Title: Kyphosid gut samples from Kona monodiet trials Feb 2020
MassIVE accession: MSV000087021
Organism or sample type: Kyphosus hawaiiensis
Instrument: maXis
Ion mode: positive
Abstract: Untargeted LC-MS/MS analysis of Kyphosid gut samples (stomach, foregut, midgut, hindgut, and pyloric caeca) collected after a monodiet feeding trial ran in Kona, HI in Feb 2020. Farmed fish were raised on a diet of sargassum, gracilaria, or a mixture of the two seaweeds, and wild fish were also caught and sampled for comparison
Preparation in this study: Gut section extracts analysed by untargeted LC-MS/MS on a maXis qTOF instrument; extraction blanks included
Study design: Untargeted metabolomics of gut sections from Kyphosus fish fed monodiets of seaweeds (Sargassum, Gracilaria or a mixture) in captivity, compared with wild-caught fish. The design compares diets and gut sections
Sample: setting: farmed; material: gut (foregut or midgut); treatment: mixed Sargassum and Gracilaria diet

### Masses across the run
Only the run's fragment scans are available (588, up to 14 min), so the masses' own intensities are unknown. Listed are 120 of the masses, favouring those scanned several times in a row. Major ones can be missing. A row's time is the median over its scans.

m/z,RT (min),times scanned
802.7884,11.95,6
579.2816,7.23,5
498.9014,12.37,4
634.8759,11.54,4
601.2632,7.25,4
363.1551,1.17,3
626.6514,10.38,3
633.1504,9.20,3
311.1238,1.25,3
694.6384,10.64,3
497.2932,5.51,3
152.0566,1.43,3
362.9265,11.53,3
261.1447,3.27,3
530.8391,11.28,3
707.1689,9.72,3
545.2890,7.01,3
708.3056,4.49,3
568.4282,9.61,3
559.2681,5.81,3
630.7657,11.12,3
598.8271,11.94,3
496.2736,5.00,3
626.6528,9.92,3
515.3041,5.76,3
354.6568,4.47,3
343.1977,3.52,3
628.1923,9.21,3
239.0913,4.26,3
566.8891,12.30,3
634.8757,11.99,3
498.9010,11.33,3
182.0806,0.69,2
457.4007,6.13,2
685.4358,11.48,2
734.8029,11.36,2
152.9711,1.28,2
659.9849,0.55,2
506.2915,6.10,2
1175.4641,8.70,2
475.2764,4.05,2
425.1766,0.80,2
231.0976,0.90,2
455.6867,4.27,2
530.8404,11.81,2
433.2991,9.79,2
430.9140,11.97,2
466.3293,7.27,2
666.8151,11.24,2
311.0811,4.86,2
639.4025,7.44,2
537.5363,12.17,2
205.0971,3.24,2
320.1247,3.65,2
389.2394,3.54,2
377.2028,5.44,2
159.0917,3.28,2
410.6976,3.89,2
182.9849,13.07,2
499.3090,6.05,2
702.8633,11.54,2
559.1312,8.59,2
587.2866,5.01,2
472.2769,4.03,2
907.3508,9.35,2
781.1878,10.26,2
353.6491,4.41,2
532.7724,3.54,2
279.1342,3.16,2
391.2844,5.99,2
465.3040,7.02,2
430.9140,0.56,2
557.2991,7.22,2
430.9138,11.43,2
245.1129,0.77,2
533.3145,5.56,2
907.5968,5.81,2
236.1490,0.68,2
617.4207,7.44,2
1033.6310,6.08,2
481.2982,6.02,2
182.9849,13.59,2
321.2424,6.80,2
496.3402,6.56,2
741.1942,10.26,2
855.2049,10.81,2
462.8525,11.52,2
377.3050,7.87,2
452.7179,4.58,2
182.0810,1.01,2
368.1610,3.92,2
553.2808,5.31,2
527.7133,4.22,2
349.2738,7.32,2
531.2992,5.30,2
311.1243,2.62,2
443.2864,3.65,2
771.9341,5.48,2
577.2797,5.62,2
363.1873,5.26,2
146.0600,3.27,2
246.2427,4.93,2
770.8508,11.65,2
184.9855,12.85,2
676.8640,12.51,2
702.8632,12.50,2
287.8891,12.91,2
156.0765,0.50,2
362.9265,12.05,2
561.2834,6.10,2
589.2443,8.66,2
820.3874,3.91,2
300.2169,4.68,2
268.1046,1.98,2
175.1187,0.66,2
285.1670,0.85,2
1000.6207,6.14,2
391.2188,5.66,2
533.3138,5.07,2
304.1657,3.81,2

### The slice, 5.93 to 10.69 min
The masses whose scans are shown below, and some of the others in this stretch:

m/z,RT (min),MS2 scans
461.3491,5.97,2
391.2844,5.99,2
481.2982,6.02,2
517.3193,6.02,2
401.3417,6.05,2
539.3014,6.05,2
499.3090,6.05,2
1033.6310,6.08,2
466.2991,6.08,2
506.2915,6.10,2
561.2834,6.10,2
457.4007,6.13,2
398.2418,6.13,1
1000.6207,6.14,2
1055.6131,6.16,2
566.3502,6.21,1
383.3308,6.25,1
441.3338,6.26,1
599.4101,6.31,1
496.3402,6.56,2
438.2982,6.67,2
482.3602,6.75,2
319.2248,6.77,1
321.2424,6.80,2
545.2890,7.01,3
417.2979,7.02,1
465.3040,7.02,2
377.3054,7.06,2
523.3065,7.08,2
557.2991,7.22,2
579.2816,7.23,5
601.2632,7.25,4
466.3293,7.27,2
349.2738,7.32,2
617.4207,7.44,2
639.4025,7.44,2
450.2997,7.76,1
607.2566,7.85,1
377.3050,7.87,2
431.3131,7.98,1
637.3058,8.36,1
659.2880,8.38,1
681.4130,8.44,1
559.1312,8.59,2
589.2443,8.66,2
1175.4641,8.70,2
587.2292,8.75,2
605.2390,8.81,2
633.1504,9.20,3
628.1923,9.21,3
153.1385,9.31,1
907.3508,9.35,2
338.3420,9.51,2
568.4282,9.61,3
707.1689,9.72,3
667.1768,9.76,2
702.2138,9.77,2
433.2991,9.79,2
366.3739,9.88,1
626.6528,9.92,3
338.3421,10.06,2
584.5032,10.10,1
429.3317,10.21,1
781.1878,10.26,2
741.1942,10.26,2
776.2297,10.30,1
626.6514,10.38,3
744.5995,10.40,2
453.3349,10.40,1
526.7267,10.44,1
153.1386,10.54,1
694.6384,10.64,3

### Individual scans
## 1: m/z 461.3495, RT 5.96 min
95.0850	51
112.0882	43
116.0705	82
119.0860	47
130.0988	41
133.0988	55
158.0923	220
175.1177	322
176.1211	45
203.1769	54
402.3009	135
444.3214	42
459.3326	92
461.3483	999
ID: C26H44N4O3, seen as [M+H]+: FA 20:4 amide of arginine. Belongs to N-acyl amide.
Annotated peaks: 461.3483 precursor; 444.3214 C26H42N3O3+ (NH3 lost); 402.3009 C25H40NO3+ (CH5N3 lost); 158.0923 C6H12N3O2+; 119.0860 C9H11+; 116.0705 C5H10NO2+; 95.0850 C7H11+

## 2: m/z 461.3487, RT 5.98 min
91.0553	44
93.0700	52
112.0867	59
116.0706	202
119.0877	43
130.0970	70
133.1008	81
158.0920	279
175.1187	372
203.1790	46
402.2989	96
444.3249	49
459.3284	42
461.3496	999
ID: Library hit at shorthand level: FA 20:4 amide of arginine | C26H44N4O3 | [M+H]+. The chain is known only by its carbons and double bonds. Class: N-acyl amide.
Annotated peaks: 461.3496 precursor; 402.2989 C23H38N4O2+•; 203.1790 C15H23+; 175.1187 C6H15N4O2+; 158.0920 C6H12N3O2+; 133.1008 C10H13+; 130.0970 C5H12N3O+; 116.0706 C5H10NO2+; 112.0867 C5H10N3+; 93.0700 C7H9+

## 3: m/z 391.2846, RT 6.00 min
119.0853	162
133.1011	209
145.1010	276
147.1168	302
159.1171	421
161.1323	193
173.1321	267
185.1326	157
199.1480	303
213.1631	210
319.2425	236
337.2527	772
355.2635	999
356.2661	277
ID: Likely formula C24H38O4 ([M+H]+, ion C24H39O4+). (p = 0.78). Class: Steroids and steroid derivatives.
Candidates for C24H38O4 [M+H]+, with the chance of each: 3beta,6beta-Dihydroxychol-4-en-24-oic Acid, CC(CCC(=O)O)C1CCC2C3CC(O)C4=CC(O)CCC4(C)C3CCC12C: 0.06; 3beta,7beta-Dihydroxychol-5-en-24-oic Acid, CC(CCC(=O)O)C1CCC2C3C(O)C=C4CC(O)CCC4(C)C3CCC12C: 0.06; not listed: 0.88
Annotated peaks: 355.2635 C24H35O2+ (2 H2O lost); 337.2527 C24H33O+ (3 H2O lost); 319.2425 C24H31+; 213.1631 C16H21+; 199.1480 C15H19+; 185.1326 C14H17+; 173.1321 C13H17+; 161.1323 C12H17+; 159.1171 C12H15+; 147.1168 C11H15+; 145.1010 C11H13+; 133.1011 C10H13+; 119.0853 C9H11+

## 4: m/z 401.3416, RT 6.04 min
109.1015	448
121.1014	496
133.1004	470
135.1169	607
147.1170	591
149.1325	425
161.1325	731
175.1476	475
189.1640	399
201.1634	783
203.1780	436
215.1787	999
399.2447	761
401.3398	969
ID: Ion formula C27H45O2+; adduct and structure open. (p = 0.99). Class: Steroids and steroid derivatives.
Candidates, with the chance of each: CC(CCCC(CO)CO)C1CCC2C3C(O)CC4CC(O)CCC4(C)C3CCC12C as [M+H-2H2O]+: 0.07; 3beta-Hydroxy-5beta-cholestan-26-oic acid, CC(CCCC(C)C1CCC2C3CCC4CC(O)CCC4(C)C3CCC12C)C(=O)O as [M+H-H2O]+: 0.03; CC(CCCC(CO)CO)C1CCC2C3CCC4CC(O)CCC4(C)C3CC(O)C12C as [M+H-2H2O]+ (in silico): 0.03; not listed: 0.87
Annotated peaks: 401.3398 precursor; 215.1787 C16H23+; 201.1634 C15H21+; 189.1640 C14H21+; 175.1476 C13H19+; 161.1325 C12H17+; 149.1325 C11H17+; 147.1170 C11H15+; 135.1169 C10H15+; 133.1004 C10H13+; 121.1014 C9H13+; 109.1015 C8H13+

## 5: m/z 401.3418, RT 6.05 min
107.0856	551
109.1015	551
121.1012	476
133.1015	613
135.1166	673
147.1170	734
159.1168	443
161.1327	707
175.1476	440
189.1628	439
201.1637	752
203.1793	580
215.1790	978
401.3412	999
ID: Ion formula C27H45O2+; adduct and structure open. (p = 0.99). Class: Steroids and steroid derivatives.
Annotated peaks: 401.3412 precursor; 215.1790 C16H23+; 203.1793 C15H23+; 201.1637 C15H21+; 189.1628 C14H21+; 175.1476 C13H19+; 161.1327 C12H17+; 159.1168 C12H15+; 147.1170 C11H15+; 135.1166 C10H15+; 133.1015 C10H13+; 121.1012 C9H13+; 109.1015 C8H13+; 107.0856 C8H11+

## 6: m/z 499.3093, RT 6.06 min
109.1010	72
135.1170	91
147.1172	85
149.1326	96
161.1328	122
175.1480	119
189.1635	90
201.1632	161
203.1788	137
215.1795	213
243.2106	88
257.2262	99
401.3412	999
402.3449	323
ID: Ion formula C27H47O6S+; adduct and structure open. (p = 0.97). Class: Steroids and steroid derivatives.
Annotated peaks: 401.3412 C27H45O2+ (H2O4S lost); 257.2262 C19H29+; 243.2106 C18H27+; 215.1795 C16H23+; 203.1788 C15H23+; 201.1632 C15H21+; 189.1635 C14H21+; 175.1480 C13H19+; 161.1328 C12H17+; 149.1326 C11H17+; 147.1172 C11H15+; 135.1170 C10H15+; 109.1010 C8H13+

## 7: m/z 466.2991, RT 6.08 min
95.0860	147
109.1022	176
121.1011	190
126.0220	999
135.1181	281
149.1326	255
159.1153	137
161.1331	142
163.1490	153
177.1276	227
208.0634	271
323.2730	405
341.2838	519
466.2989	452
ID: Ion formula C26H44NO4S+; adduct and structure open. (p = 1.00). Class: Steroids and steroid derivatives.
Annotated peaks: 466.2989 precursor; 341.2838 C24H37O+; 323.2730 C24H35+; 208.0634 C7H14NO4S+; 177.1276 C12H17O+; 163.1490 C12H19+; 161.1331 C12H17+; 149.1326 C11H17+; 126.0220 C2H8NO3S+; 121.1011 C9H13+; 95.0860 C7H11+

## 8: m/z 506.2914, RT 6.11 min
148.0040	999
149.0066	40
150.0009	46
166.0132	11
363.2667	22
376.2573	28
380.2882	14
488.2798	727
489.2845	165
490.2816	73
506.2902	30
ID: Likely formula C26H45NO5S ([M+Na]+, ion C26H45NNaO5S+). (p = 1.00). Class: Steroids and steroid derivatives.
Candidates for C26H45NO5S [M+Na]+, with the chance of each: CC(CCC(=O)NCCS(=O)(=O)O)C1CCC2C3C(O)CC4CCCCC4(C)C3CCC12C: 0.08; CC(CCC(=O)NCCS(=O)(=O)O)C1CCC2C3CCC4CC(O)CCC4(C)C3CC(C)C12: 0.04; not listed: 0.88
Annotated peaks: 506.2902 precursor; 488.2798 C26H43NNaO4S+ (H2O lost); 150.0009 C7H4NOS+; 148.0040 C2H7NNaO3S+

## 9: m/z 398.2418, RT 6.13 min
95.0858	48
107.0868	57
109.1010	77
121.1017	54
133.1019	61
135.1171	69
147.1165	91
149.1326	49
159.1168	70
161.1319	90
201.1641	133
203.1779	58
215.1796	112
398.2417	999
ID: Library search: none. No confident formula. Small ions: 159.1168 C12H15+, 149.1326 C11H17+, 147.1165 C11H15+, 135.1171 C10H15+, 109.1010 C8H13+, 95.0858 C7H11+.

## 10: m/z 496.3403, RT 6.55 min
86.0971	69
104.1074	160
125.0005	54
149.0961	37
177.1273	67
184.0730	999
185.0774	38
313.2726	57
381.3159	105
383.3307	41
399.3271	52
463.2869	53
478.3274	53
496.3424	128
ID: lysophosphatidylcholine; LPC 16:0; C24H50NO7P; [M+H]+. Branching and the place of the chain on the backbone are not determined.
Annotated peaks: 496.3424 precursor; 184.0730 C5H15NO4P+; 177.1273 C12H17O+; 125.0005 C2H6O4P+; 104.1074 C5H14NO+; 86.0971 C5H12N+

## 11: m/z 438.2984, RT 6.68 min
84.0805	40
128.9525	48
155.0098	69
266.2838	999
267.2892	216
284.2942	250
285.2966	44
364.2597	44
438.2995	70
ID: C21H44NO6P, [M+H]+: LPE O-16:1 or an isomer (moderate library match). Compound class: ether lysophosphatidylethanolamine.
Annotated peaks: 438.2995 precursor; 284.2942 C18H38NO+; 266.2838 C18H36N+; 155.0098 C3H8O5P+; 84.0805 C5H10N+

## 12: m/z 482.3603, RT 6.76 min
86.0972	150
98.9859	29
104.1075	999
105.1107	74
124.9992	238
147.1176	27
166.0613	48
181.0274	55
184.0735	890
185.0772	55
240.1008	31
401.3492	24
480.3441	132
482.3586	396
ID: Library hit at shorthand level: LPC O-16:0 | C24H52NO6P | [M+H]+. (ether lysophosphatidylcholine).
Annotated peaks: 482.3586 precursor; 184.0735 C5H15NO4P+; 124.9992 C2H6O4P+; 104.1075 C5H14NO+; 86.0972 C5H12N+

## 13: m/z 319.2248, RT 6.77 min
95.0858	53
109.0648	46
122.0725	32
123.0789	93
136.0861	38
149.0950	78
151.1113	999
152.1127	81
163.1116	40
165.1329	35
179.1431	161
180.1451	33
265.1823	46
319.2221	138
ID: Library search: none. No confident formula. Small ions: 151.1113 C10H15O+, 95.0858 C7H11+.

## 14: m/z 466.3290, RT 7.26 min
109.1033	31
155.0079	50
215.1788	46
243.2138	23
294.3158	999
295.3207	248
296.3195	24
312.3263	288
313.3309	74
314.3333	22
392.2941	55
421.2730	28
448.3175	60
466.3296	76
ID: Likely formula C23H48NO6P ([M+H]+, ion C23H49NO6P+). (p = 0.97). Class: Glycerophospholipids.
Candidates for C23H48NO6P [M+H]+, with the chance of each: CCCCCCCCC=CCCCCCCCCNCCOP(=O)(O)OCC(O)CO (in silico): 0.09; not listed: 0.91
Annotated peaks: 466.3296 precursor; 448.3175 C23H47NO5P+ (H2O lost); 312.3263 C20H42NO+; 294.3158 C20H40N+; 215.1788 C16H23+

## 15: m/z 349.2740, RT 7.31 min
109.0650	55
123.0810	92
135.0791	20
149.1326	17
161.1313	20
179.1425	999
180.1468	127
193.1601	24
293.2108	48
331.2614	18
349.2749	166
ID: Likely formula C22H36O3 ([M+H]+, ion C22H37O3+). (p = 0.96).
Candidates for C22H36O3 [M+H]+, with the chance of each: 12,15-Epoxy-13,14-dimethyleicosa-10,12,14-trienoic acid, CCCCCc1oc(C=CCCCCCCCCC(=O)O)c(C)c1C: 0.50; 10-(4-octylfuran-3-yl)dec-8-enoic acid, CCCCCCCCc1cocc1CC=CCCCCCCC(=O)O: 0.04; not listed: 0.46
Annotated peaks: 349.2749 precursor; 293.2108 C18H29O3+ (C4H8 lost); 179.1425 C12H19O+; 123.0810 C8H11O+; 109.0650 C7H9O+

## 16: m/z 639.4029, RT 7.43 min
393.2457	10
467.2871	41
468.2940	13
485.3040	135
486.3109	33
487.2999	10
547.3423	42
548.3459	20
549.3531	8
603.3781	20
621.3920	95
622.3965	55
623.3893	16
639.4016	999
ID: Likely formula C40H56O5 ([M+Na]+, ion C40H56NaO5+). (p = 0.98). Class: Prenol lipids.
Candidates for C40H56O5 [M+Na]+, with the chance of each: Fucoxanthinol, CC(C=C=C1C(C)(C)CC(O)CC1(C)O)=CC=CC(C)=CC=CC=C(C)C=CC=C(C)C(=O)CC12OC1(C)CC(O)CC2(C)C: 0.29; Allenicmytiloxanthin, CC(C=C=C1C(C)(C)CC(O)CC1(C)O)=CC=CC(C)=CC=CC=C(C)C=CC=C(C)C(O)=CC(=O)C1(C)CC(O)CC1(C)C: 0.03; not listed: 0.68
Annotated peaks: 639.4016 precursor; 621.3920 C40H54NaO4+ (H2O lost); 547.3423 C35H47O5+ (C5H9Na lost); 486.3109 C31H43NaO3+•

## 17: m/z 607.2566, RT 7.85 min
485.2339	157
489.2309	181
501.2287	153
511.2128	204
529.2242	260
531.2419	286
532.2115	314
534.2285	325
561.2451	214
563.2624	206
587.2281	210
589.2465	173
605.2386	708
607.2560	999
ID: Likely formula C35H34N4O6 ([M+H]+, ion C35H35N4O6+).

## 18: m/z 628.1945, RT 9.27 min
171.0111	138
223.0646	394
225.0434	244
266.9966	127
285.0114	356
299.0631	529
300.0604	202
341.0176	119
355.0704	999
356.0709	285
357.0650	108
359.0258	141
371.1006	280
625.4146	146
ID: Likely siloxane background ion. (p = 0.95)

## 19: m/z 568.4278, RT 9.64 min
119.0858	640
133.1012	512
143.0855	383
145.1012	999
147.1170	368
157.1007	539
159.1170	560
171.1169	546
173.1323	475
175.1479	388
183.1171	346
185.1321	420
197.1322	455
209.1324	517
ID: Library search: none. No confident formula. Small ions: 173.1323 C13H17+, 171.1169 C13H15+, 159.1170 C12H15+, 157.1007 C12H13+, 147.1170 C11H15+, 145.1012 C11H13+, 143.0855 C11H11+, 133.1012 C10H13+, 119.0858 C9H11+.

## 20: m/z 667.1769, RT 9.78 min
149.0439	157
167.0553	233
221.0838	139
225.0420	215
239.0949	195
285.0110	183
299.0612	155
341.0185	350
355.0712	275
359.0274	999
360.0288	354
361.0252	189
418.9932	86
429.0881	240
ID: Likely siloxane background ion. (p = 0.95)

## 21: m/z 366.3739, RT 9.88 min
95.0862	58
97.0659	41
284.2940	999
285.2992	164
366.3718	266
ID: Tentatively N-cyclohexyloctadecanamide, CCCCCCCCCCCCCCCCCC(=O)NC1CCCCC1 or a related isomer (C24H47NO, [M+H]+). (p = 0.66).
Annotated peaks: 366.3718 precursor; 284.2940 C18H38NO+ (C6H10 lost); 95.0862 C7H11+

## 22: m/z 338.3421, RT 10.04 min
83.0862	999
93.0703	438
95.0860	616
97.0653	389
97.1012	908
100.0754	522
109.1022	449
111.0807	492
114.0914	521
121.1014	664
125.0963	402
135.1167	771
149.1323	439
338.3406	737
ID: Likely formula C22H43NO ([M+H]+, ion C22H44NO+). (p = 0.97). Class: Fatty Acyls.
Annotated peaks: 338.3406 precursor; 149.1323 C11H17+; 135.1167 C10H15+; 125.0963 C8H13O+; 121.1014 C9H13+; 114.0914 C6H12NO+; 111.0807 C7H11O+; 100.0754 C5H10NO+; 97.1012 C7H13+; 97.0653 C6H9O+; 95.0860 C7H11+; 93.0703 C7H9+; 83.0862 C6H11+

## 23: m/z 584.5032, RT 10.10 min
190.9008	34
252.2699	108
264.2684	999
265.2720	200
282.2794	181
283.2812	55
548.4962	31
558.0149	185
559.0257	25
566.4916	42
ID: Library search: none. Tentative formulas, best first: C38H66NO3+, score 0.90. If right, neutral C38H65NO3, [M+H]+. Under C38H66NO3+: fragment formulas: 566.4916 C38H64NO2+, 282.2794 C18H36NO+, 264.2684 C18H34N+.

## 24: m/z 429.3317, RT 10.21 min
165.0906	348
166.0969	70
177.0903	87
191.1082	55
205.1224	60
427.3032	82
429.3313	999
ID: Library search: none. Tentative formulas, best first: C23H45N2O5+, score 0.08.

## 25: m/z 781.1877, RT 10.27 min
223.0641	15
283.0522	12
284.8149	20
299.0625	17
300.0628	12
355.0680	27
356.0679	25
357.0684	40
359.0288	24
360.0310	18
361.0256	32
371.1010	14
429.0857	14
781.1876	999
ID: Likely siloxane background ion. This scan alone may not settle the call. (p = 0.93)

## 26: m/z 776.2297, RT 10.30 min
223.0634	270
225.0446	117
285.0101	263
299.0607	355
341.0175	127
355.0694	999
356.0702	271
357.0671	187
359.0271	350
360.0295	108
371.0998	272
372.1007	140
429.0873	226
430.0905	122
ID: Likely siloxane background ion. (p = 0.95)

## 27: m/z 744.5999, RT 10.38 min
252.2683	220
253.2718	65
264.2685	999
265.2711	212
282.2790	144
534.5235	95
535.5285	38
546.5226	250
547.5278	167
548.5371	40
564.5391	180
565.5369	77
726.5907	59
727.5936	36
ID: Tentatively the lipid HexCer 36:1;O3 (C42H81NO9, [M+H]+). (p = 0.60).
Annotated peaks: 534.5235 C35H68NO2+; 282.2790 C18H36NO+; 264.2685 C18H34N+; 252.2683 C17H34N+

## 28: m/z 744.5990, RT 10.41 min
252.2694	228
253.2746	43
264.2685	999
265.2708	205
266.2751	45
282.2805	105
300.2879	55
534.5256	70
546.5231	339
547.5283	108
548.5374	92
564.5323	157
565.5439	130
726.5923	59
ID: Tentatively the lipid HexCer 36:1;O3 (C42H81NO9, [M+H]+). (p = 0.60).
Annotated peaks: 546.5231 C36H68NO2+; 534.5256 C35H68NO2+; 264.2685 C18H34N+; 252.2694 C17H34N+

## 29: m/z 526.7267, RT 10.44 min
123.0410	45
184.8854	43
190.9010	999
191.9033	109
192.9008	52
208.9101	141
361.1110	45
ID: Likely inorganic or metal-containing ion. (p = 0.80)

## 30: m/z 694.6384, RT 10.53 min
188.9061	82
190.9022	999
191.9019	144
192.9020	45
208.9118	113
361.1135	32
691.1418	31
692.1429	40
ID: Likely inorganic or metal-containing ion. (p = 0.80)

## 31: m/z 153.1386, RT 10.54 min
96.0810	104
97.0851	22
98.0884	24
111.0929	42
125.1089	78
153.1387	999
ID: Ion formula C9H17N2+; adduct and structure open. This scan alone may not settle the call.

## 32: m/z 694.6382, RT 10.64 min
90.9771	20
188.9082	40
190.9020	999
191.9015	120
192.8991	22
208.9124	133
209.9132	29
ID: Likely inorganic or metal-containing ion. (p = 0.80)

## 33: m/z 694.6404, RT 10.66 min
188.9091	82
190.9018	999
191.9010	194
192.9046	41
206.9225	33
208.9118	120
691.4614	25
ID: Likely inorganic or metal-containing ion. (p = 0.80)

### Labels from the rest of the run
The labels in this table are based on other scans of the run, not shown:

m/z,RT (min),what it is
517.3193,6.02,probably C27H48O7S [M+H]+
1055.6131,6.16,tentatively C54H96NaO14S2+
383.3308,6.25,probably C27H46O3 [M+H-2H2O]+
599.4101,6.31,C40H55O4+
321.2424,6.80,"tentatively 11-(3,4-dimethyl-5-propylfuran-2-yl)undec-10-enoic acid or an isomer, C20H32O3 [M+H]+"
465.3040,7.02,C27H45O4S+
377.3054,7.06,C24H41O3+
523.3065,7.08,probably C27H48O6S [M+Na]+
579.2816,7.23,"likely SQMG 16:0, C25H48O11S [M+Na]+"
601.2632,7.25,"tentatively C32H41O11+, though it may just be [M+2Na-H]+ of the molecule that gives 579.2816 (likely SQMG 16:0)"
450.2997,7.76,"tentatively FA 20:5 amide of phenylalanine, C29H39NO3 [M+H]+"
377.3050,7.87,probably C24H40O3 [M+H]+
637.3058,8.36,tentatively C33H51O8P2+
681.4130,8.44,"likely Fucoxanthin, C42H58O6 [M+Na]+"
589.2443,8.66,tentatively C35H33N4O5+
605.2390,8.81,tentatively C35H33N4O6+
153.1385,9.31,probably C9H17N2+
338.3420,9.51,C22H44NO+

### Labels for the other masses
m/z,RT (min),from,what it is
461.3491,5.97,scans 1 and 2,"putatively FA 20:4 amide of arginine, C26H44N4O3 [M+H]+"
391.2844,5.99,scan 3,probably C24H38O4 [M+H]+
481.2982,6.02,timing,probably [M+H-2H2O]+ of the molecule that gives 517.3193 (C27H48O7S)
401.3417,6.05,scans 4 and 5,C27H45O2+
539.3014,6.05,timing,probably [M+Na]+ of the molecule that gives 517.3193 (C27H48O7S)
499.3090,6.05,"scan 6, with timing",probably [M+H-H2O]+ of the molecule that gives 517.3193 (C27H48O7S)
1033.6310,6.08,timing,probably [2M+H]+ of the molecule that gives 517.3193 (C27H48O7S)
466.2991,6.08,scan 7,C26H44NO4S+
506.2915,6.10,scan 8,probably C26H45NO5S [M+Na]+
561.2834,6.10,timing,probably [M+2Na-H]+ of the molecule that gives 517.3193 (C27H48O7S)
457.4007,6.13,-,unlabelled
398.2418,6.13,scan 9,unlabelled
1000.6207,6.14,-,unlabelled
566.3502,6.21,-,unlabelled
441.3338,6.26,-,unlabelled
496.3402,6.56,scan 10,"LPC 16:0, C24H50NO7P [M+H]+"
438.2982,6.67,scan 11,"tentatively LPE O-16:1 or an isomer, C21H44NO6P [M+H]+"
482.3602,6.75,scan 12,"putatively LPC O-16:0, C24H52NO6P [M+H]+"
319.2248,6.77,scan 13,unlabelled
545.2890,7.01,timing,probably [M+2Na-H]+ of the molecule that gives 523.3065 (C27H48O6S)
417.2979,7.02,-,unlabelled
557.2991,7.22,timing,probably [M+H]+ of the molecule that gives 579.2816 (likely SQMG 16:0)
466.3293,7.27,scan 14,probably C23H48NO6P [M+H]+
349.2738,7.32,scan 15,probably C22H36O3 [M+H]+
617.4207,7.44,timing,probably [M+H]+ of the molecule that gives 639.4025 (C40H56O5)
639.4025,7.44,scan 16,probably C40H56O5 [M+Na]+
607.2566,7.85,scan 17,probably C35H34N4O6 [M+H]+
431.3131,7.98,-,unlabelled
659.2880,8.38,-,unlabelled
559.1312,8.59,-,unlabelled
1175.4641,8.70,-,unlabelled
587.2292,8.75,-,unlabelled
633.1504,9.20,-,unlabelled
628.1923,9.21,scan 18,probably a siloxane background ion
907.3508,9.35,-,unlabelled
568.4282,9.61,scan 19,unlabelled
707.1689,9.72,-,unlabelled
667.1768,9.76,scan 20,probably a siloxane background ion
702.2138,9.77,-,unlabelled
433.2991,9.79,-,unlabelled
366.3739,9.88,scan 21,"tentatively N-cyclohexyloctadecanamide or an isomer, C24H47NO [M+H]+, usually a lab contaminant"
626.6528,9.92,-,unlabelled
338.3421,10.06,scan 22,probably C22H43NO [M+H]+
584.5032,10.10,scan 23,unlabelled
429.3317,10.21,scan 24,unlabelled
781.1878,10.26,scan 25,probably a siloxane background ion
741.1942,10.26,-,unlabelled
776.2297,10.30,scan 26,probably a siloxane background ion
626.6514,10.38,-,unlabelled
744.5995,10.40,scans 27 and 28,"tentatively HexCer 36:1;O3, C42H81NO9 [M+H]+"
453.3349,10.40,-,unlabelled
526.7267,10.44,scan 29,probably an inorganic or metal-containing ion
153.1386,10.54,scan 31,probably C9H17N2+
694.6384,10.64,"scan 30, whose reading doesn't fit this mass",unlabelled

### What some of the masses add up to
- At 6.02 min, 6 masses probably come from one molecule, C27H48O7S: 517.3193 [M+H]+, 539.3014 [M+Na]+, 499.3090 [M+H-H2O]+, 481.2982 [M+H-2H2O]+, 561.2834 [M+2Na-H]+ and 1033.6310 [2M+H]+.
- At 7.08 min, 2 masses probably come from one molecule, C27H48O6S: 523.3065 [M+Na]+ and 545.2890 [M+2Na-H]+.
- At 7.23 min, 2 masses probably come from one molecule, likely SQMG 16:0 (C25H48O11S): 579.2816 [M+Na]+ and 557.2991 [M+H]+.
- At 7.44 min, 2 masses probably come from one molecule, C40H56O5: 639.4025 [M+Na]+ and 617.4207 [M+H]+.